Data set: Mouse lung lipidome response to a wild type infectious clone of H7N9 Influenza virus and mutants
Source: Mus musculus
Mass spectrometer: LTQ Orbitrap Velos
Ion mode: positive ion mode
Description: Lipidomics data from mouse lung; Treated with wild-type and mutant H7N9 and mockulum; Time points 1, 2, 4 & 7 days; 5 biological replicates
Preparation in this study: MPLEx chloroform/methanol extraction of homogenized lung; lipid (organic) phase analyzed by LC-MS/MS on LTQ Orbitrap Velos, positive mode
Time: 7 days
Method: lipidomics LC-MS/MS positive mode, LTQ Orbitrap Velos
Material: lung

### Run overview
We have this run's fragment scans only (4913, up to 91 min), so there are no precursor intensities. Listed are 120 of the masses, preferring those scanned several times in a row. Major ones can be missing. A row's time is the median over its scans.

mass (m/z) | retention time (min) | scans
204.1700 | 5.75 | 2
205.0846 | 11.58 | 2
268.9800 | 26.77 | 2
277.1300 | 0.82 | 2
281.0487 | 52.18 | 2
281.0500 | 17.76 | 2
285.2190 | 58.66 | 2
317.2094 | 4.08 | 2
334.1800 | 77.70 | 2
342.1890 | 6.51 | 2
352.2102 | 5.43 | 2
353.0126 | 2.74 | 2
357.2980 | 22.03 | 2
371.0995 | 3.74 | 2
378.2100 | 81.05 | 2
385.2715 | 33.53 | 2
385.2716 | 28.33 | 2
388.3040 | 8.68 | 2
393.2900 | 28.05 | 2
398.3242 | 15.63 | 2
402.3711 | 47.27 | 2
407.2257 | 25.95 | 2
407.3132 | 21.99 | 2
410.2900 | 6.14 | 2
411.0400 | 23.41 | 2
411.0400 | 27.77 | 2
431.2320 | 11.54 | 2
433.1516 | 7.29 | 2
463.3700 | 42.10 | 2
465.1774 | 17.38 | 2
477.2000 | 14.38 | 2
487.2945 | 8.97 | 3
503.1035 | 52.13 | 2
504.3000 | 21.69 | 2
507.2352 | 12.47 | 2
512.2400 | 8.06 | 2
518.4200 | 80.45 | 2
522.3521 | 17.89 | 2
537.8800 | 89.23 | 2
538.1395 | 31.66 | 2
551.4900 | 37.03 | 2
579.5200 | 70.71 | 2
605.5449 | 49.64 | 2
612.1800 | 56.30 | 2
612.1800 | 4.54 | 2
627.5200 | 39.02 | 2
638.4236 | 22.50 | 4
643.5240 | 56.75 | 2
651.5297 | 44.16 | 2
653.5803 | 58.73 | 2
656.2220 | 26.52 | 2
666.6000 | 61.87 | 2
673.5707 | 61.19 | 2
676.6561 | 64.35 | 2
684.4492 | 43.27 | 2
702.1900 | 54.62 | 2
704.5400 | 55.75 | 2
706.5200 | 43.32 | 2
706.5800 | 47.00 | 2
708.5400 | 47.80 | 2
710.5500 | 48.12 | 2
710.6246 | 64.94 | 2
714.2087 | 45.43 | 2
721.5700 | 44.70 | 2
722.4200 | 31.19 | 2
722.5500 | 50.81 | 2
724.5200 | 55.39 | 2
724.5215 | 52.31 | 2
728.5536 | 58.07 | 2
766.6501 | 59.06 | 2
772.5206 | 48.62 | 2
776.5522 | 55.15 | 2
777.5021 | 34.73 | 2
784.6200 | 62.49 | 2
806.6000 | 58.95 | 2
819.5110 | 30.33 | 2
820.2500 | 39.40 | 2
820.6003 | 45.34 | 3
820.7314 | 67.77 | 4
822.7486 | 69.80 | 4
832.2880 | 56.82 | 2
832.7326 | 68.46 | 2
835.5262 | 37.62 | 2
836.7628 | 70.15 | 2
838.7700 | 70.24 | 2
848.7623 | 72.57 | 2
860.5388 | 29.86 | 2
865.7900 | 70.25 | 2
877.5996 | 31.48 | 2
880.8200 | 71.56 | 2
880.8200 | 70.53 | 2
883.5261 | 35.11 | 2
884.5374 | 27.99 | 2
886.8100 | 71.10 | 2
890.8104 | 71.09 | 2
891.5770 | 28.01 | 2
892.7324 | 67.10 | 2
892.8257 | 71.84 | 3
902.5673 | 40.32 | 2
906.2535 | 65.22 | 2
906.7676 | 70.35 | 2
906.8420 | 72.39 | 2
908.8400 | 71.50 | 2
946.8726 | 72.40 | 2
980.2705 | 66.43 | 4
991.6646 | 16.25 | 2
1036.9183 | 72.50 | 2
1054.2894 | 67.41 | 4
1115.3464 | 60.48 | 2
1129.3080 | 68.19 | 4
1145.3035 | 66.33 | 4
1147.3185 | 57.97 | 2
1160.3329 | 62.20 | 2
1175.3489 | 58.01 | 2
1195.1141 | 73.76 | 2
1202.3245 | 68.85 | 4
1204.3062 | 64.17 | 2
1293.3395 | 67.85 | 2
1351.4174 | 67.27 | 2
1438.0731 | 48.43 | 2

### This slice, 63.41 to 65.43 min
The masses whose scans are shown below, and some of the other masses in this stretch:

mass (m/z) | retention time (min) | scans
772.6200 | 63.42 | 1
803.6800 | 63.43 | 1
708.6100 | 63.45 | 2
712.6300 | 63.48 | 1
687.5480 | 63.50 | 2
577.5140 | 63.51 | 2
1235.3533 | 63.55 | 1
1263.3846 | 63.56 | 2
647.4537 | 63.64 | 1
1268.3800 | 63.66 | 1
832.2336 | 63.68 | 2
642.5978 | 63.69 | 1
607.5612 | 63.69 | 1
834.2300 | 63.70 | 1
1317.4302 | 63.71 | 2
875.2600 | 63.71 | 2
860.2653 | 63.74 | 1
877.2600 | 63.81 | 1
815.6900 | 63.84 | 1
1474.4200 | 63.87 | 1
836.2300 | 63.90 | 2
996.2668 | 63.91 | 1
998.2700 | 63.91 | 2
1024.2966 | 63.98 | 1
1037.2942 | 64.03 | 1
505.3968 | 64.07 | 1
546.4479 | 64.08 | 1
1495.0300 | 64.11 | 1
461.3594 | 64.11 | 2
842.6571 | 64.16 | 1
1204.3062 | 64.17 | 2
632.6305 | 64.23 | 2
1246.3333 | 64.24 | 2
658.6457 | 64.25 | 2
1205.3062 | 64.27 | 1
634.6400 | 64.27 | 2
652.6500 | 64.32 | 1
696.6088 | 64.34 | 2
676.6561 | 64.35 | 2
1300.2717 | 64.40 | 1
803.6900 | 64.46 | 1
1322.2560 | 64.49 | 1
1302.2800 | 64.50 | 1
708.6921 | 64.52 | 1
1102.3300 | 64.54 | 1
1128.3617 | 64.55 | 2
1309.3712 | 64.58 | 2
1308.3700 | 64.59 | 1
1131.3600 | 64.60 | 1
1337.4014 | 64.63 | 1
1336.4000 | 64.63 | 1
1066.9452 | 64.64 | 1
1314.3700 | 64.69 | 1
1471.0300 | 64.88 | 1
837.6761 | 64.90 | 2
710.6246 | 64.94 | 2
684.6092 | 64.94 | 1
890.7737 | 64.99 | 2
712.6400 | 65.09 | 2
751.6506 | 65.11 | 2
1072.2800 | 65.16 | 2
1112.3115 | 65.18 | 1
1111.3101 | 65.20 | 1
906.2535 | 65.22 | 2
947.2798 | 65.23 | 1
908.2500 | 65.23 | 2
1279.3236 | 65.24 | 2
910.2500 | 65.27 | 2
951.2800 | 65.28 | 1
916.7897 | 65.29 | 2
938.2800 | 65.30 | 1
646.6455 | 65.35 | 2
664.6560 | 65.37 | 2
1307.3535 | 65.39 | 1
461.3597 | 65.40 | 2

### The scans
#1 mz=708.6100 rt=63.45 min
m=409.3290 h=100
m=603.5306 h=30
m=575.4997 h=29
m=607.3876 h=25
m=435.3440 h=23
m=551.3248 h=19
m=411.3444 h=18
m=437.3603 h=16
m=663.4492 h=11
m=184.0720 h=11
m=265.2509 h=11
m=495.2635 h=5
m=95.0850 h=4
triacylglycerol; TG 40:2; C43H78O6; [M+NH4]+. Sum composition; the individual chains are not resolved.
Peaks: 95.0850 C7H11+ | 265.2509 C18H33O+ | 409.3290 C25H45O4+ | 411.3444 C25H47O4+ | 435.3440 C27H47O4+ | 437.3603 C27H49O4+ | 575.4997 C37H67O4+ | 603.5306 C39H71O4+

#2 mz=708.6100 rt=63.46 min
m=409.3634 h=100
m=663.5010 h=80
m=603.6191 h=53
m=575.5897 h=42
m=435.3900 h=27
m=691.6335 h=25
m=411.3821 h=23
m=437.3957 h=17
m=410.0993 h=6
The ion is C43H82NO6+. A better scan would help confirm this.

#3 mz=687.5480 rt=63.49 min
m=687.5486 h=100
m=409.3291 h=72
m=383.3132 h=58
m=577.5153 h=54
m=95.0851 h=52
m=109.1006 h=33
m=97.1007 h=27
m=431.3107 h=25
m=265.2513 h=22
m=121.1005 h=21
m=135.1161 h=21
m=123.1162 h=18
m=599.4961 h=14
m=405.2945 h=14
Likely formula C41H76O6 ([M+Na]+, ion C41H76NaO6+). Estimated probability 0.95. Class: Glycerolipids.
Peaks: 95.0851 C7H11+ | 97.1007 C7H13+ | 109.1006 C8H13+ | 121.1005 C9H13+ | 123.1162 C9H15+ | 135.1161 C10H15+ | 265.2513 C18H33O+ | 405.2945 C23H42NaO4+ | 409.3291 C25H45O4+ | 431.3107 C25H44NaO4+ | 599.4961 C37H68NaO4+ | 687.5486 precursor

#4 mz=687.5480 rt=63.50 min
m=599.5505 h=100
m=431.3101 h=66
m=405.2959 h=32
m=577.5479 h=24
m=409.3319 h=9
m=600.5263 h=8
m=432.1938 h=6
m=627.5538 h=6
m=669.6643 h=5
Tentative composition C41H76NaO6+.

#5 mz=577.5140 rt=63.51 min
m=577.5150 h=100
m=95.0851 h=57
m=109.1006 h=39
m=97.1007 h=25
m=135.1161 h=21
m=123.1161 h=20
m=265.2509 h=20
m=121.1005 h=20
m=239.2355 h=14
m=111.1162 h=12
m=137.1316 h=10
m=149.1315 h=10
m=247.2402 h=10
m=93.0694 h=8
The ion is C37H69O4+. Estimated probability 1.00. Class: Glycerolipids.
Peaks: 93.0694 C7H9+ | 95.0851 C7H11+ | 97.1007 C7H13+ | 109.1006 C8H13+ | 111.1162 C8H15+ | 121.1005 C9H13+ | 123.1161 C9H15+ | 135.1161 C10H15+ | 137.1316 C10H17+ | 149.1315 C11H17+ | 239.2355 C16H31O+ | 247.2402 C18H31+ | 265.2509 C18H33O+ | 577.5150 precursor

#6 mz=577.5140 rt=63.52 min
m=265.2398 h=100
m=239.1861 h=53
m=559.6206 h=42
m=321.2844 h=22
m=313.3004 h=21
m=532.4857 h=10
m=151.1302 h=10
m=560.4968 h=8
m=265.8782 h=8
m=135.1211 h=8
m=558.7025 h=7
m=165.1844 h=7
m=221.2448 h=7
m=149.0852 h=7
The ion is C37H69O4+. A better scan would help confirm this.

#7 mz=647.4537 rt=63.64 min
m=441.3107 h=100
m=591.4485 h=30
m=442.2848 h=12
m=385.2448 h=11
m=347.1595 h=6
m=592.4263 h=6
Tentative composition C42H64O3P+. A better scan would help confirm this.

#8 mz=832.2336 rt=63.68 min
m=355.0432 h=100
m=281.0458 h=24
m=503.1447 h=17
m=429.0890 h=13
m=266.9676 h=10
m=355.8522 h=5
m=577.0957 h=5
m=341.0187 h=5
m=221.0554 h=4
Reads as siloxane background ion. A better scan would help confirm this. Estimated probability 0.93.

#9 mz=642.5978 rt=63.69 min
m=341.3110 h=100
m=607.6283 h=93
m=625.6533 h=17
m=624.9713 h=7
Tentative composition C39H80NO5+.

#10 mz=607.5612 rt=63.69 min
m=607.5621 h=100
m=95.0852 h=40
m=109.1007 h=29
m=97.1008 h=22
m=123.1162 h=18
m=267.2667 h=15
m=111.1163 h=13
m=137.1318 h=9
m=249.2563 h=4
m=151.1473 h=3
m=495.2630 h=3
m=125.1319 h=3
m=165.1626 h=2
The ion is C39H75O4+. Estimated probability 1.00. Class: Glycerolipids.
Peaks: 95.0852 C7H11+ | 97.1008 C7H13+ | 109.1007 C8H13+ | 111.1163 C8H15+ | 123.1162 C9H15+ | 125.1319 C9H17+ | 137.1318 C10H17+ | 151.1473 C11H19+ | 165.1626 C12H21+ | 249.2563 C18H33+ | 267.2667 C18H35O+ | 607.5621 precursor

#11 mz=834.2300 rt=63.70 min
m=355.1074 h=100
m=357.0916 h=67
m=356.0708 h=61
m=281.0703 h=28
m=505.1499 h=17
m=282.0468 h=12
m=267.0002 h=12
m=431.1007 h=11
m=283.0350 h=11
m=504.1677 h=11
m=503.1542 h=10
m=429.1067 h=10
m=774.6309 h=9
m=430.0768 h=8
Reads as siloxane background ion. A better scan would help confirm this. Estimated probability 0.91.

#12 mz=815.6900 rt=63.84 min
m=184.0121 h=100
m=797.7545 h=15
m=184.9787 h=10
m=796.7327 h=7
Probably SM 42:1;O2, C47H95N2O6P, as [M+H]+. A better scan would help confirm this. Estimated probability 0.73.

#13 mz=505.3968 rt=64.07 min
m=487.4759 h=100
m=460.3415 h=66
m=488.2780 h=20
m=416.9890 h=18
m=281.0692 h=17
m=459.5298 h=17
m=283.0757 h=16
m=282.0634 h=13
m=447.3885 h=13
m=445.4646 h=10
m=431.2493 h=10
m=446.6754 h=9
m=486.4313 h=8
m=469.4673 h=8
Tentative composition C30H53N2O4+. A better scan would help confirm this. Some main peaks are unassigned, so the spectrum may be mixed.

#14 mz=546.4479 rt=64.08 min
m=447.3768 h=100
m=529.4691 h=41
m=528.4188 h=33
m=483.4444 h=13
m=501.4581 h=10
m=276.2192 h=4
Tentative composition C34H60NO4+. A better scan would help confirm this.

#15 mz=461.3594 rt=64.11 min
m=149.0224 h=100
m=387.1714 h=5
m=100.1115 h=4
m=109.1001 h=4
Likely formula C29H48O4 ([M+H]+, ion C29H49O4+). Estimated probability 0.86. Class: Benzene and substituted derivatives. A better scan would help confirm this.
Peaks: 109.1001 C8H13+ | 149.0224 C8H5O3+
Structure candidates for C29H48O4 [M+H]+, most likely first: 1-O-decyl 2-O-undecyl benzene-1,2-dicarboxylate, CCCCCCCCCCCOC(=O)c1ccccc1C(=O)OCCCCCCCCCC, p=13% | 2-henicosoxycarbonylbenzoic acid, CCCCCCCCCCCCCCCCCCCCCOC(=O)c1ccccc1C(=O)O, p=8% | something else, p=79%

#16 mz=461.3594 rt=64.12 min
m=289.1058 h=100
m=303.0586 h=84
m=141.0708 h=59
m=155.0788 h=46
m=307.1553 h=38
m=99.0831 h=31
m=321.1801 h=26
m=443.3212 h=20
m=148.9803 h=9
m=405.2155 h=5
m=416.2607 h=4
The ion is C29H49O4+. A better scan would help confirm this. Some main peaks are unassigned, so the spectrum may be mixed.

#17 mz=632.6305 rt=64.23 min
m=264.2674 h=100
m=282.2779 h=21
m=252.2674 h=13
[M+H-H2O]+ of Cer 18:1;O2/24:0, C42H83NO3 (rule-based lipid annotation).
Peaks: 252.2674 C17H34N+ | 264.2674 C18H34N+ | 282.2779 C18H36NO+

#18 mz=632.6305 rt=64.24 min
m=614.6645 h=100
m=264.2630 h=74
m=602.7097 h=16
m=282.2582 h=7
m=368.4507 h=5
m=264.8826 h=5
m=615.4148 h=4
Tentative composition C42H82NO2+. A better scan would help confirm this. Some main peaks are unassigned, so the spectrum may be mixed.

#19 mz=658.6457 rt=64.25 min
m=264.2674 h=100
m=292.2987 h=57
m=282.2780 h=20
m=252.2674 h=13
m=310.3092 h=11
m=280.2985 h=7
Level 3: Cer 44:2;O2 | C44H85NO3 | [M+H-H2O]+.
Peaks: 252.2674 C17H34N+ | 264.2674 C18H34N+ | 280.2985 C19H38N+ | 282.2780 C18H36NO+ | 292.2987 C20H38N+ | 310.3092 C20H40NO+

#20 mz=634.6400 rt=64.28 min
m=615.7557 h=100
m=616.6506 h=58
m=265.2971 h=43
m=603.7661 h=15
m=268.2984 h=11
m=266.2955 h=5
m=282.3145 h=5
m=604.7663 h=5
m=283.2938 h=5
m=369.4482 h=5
Reads as inorganic or metal-containing ion. Estimated probability 0.80.

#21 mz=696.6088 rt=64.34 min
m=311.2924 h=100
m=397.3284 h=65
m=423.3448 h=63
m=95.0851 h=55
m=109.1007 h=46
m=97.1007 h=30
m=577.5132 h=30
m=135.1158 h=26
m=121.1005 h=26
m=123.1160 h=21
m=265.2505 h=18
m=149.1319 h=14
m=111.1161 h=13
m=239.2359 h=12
The ion is C42H82NO6+. Estimated probability 0.98. Class: Glycerolipids.
Peaks: 95.0851 C7H11+ | 97.1007 C7H13+ | 109.1007 C8H13+ | 111.1161 C8H15+ | 121.1005 C9H13+ | 123.1160 C9H15+ | 135.1158 C10H15+ | 149.1319 C11H17+ | 239.2359 C16H31O+ | 265.2505 C18H33O+ | 311.2924 C20H39O2+ | 397.3284 C24H45O4+ | 423.3448 C26H47O4+ | 577.5132 C37H69O4+

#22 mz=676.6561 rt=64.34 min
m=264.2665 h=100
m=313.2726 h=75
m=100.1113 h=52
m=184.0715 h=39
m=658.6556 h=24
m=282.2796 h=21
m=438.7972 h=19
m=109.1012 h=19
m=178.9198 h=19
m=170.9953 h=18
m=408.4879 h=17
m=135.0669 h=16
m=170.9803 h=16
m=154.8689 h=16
Level 3: Cer 18:1;O2/26:1 | C44H85NO3 | [M+H]+.
Peaks: 100.1113 C6H14N+ | 109.1012 C8H13+ | 135.0669 C8H9NO+• | 264.2665 C18H34N+ | 313.2726 C19H37O3+

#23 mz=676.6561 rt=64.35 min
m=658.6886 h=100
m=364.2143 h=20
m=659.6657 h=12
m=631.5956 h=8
Reads as inorganic or metal-containing ion. Estimated probability 0.65.

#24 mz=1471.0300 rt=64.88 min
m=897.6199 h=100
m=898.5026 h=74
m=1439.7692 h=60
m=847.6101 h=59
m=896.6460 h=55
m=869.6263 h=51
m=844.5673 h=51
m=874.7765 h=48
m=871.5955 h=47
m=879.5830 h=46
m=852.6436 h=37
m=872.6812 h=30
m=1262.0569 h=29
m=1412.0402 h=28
Tentative composition C81H150NO17P2+. Some main peaks are unassigned, so the spectrum may be mixed.

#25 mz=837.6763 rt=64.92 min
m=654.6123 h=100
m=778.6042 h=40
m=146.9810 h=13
Probably SM 42:1;O2, C47H95N2O6P, as [M+Na]+. Estimated probability 0.83.
Peaks: 146.9810 C2H5NaO4P+ | 778.6042 C44H86NNaO6P+

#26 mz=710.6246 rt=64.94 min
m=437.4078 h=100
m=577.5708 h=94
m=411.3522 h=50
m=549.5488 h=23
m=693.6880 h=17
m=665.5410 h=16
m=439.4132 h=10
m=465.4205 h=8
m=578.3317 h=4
The ion is C43H84NO6+. A better scan would help confirm this.

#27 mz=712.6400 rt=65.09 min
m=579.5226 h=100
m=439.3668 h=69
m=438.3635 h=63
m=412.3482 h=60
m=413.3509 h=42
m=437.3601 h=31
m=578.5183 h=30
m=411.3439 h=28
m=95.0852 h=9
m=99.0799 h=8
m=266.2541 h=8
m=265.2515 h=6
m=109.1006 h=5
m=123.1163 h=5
Tentative composition C43H86NO6+.

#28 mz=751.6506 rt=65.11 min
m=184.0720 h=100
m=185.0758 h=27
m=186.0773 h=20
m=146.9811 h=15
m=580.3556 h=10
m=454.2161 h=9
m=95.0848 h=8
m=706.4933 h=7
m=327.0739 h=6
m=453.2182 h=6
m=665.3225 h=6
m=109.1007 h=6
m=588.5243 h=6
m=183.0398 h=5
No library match. No formula scored well. By mass alone: 109.1007 C8H13+, 95.0848 C7H11+.

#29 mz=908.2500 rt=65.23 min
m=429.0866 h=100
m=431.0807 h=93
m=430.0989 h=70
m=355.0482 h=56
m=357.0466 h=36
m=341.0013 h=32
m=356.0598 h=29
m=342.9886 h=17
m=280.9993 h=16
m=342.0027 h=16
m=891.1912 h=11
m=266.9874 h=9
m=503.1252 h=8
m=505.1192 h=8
Reads as siloxane background ion. A better scan would help confirm this. Estimated probability 0.93.

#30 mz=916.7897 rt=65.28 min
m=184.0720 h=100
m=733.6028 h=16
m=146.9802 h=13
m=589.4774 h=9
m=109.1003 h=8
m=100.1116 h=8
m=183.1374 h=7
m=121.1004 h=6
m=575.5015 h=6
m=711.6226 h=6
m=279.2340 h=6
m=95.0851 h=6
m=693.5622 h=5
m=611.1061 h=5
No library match. No formula scored well. By mass alone: 121.1004 C9H13+, 109.1003 C8H13+, 100.1116 C6H14N+, 95.0851 C7H11+.

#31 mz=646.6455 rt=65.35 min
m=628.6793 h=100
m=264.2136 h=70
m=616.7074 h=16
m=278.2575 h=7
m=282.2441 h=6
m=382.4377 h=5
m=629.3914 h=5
The ion is C43H84NO2+. A better scan would help confirm this. Some main peaks are unassigned, so the spectrum may be mixed.

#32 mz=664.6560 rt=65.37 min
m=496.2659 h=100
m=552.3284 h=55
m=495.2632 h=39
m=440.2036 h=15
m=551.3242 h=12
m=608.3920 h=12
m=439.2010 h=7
Tentative composition C43H86NO3+. Some main peaks are unassigned, so the spectrum may be mixed.

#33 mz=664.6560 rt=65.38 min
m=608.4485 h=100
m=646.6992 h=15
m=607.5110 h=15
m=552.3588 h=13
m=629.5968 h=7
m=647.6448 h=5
Tentative composition C43H86NO3+. This ion alone may not settle the call. Some main peaks are unassigned, so the spectrum may be mixed.

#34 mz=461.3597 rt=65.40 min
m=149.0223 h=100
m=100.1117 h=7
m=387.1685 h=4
Likely formula C29H48O4 ([M+H]+, ion C29H49O4+). Estimated probability 0.91. Class: Benzene and substituted derivatives.
Peaks: 149.0223 C8H5O3+
Structure candidates for C29H48O4 [M+H]+, most likely first: 1-O-decyl 2-O-undecyl benzene-1,2-dicarboxylate, CCCCCCCCCCCOC(=O)c1ccccc1C(=O)OCCCCCCCCCC, p=16% | 2-henicosoxycarbonylbenzoic acid, CCCCCCCCCCCCCCCCCCCCCOC(=O)c1ccccc1C(=O)O, p=10% | 2-O-heptan-2-yl 1-O-tetradecyl benzene-1,2-dicarboxylate, CCCCCCCCCCCCCCOC(=O)c1ccccc1C(=O)OC(C)CCCCC, p=3% | something else, p=71%

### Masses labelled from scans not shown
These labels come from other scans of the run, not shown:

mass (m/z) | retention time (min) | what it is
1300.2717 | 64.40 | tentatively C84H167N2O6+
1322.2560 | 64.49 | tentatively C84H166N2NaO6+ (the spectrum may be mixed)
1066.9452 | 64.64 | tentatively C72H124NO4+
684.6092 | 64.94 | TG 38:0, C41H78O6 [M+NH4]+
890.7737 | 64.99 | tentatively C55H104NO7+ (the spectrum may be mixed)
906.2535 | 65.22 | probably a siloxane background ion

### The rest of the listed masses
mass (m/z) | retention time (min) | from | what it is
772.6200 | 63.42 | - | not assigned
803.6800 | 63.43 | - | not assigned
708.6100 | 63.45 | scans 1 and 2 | TG 40:2, C43H78O6 [M+NH4]+
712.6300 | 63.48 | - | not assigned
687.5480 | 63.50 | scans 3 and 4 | probably C41H76O6 [M+Na]+
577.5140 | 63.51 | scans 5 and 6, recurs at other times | C37H69O4+ (perhaps background, or a peak's tail)
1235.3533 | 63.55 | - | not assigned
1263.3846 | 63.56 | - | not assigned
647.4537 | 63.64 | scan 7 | tentatively C42H64O3P+
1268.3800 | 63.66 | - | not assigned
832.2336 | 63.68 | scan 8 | probably a siloxane background ion
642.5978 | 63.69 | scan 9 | tentatively C39H80NO5+
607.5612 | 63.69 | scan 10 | C39H75O4+
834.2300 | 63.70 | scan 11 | probably a siloxane background ion
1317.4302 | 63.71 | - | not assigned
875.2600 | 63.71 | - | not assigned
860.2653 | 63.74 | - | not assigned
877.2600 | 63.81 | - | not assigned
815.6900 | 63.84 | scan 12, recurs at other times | likely SM 42:1;O2, C47H95N2O6P [M+H]+ (perhaps background, or a peak's tail)
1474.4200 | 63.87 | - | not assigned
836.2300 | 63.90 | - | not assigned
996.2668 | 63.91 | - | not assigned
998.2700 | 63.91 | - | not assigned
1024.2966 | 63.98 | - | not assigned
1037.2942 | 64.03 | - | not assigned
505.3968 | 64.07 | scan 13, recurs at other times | tentatively C30H53N2O4+ (the spectrum may be mixed) (perhaps background, or a peak's tail)
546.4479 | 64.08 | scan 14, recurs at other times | tentatively C34H60NO4+ (perhaps background, or a peak's tail)
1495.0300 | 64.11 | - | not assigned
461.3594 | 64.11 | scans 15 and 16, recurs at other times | probably C29H48O4 [M+H]+ (perhaps background, or a peak's tail)
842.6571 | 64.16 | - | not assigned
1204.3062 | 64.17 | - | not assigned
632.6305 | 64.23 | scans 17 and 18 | Cer 18:1;O2/24:0, C42H83NO3 [M+H-H2O]+
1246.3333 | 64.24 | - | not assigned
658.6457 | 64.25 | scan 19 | Cer 44:2;O2, C44H85NO3 [M+H-H2O]+
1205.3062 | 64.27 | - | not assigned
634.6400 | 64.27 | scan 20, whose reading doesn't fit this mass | not assigned
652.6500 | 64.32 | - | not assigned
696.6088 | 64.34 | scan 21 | C42H82NO6+
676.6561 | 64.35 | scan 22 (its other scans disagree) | Cer 18:1;O2/26:1, C44H85NO3 [M+H]+
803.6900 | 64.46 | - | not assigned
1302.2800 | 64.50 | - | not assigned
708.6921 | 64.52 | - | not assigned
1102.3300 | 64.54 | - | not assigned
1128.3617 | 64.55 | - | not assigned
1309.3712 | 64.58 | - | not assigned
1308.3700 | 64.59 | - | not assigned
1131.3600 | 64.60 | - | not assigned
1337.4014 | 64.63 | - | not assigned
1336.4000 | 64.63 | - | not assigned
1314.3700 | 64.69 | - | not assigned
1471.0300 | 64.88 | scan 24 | tentatively C81H150NO17P2+ (the spectrum may be mixed)
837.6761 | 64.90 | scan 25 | likely SM 42:1;O2, C47H95N2O6P [M+Na]+
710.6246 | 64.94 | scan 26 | probably C43H84NO6+
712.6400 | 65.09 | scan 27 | tentatively C43H86NO6+
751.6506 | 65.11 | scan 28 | not assigned
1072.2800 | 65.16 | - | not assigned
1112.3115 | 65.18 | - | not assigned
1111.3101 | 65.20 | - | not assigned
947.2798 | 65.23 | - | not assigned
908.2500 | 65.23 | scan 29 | probably a siloxane background ion
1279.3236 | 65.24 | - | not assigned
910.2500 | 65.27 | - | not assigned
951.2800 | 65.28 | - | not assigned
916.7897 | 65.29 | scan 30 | not assigned
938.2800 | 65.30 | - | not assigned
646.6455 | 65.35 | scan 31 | probably C43H84NO2+ (the spectrum may be mixed)
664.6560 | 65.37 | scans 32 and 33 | tentatively C43H86NO3+ (the spectrum may be mixed)
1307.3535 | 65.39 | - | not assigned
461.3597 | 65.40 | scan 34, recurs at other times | probably C29H48O4 [M+H]+ (perhaps background, or a peak's tail)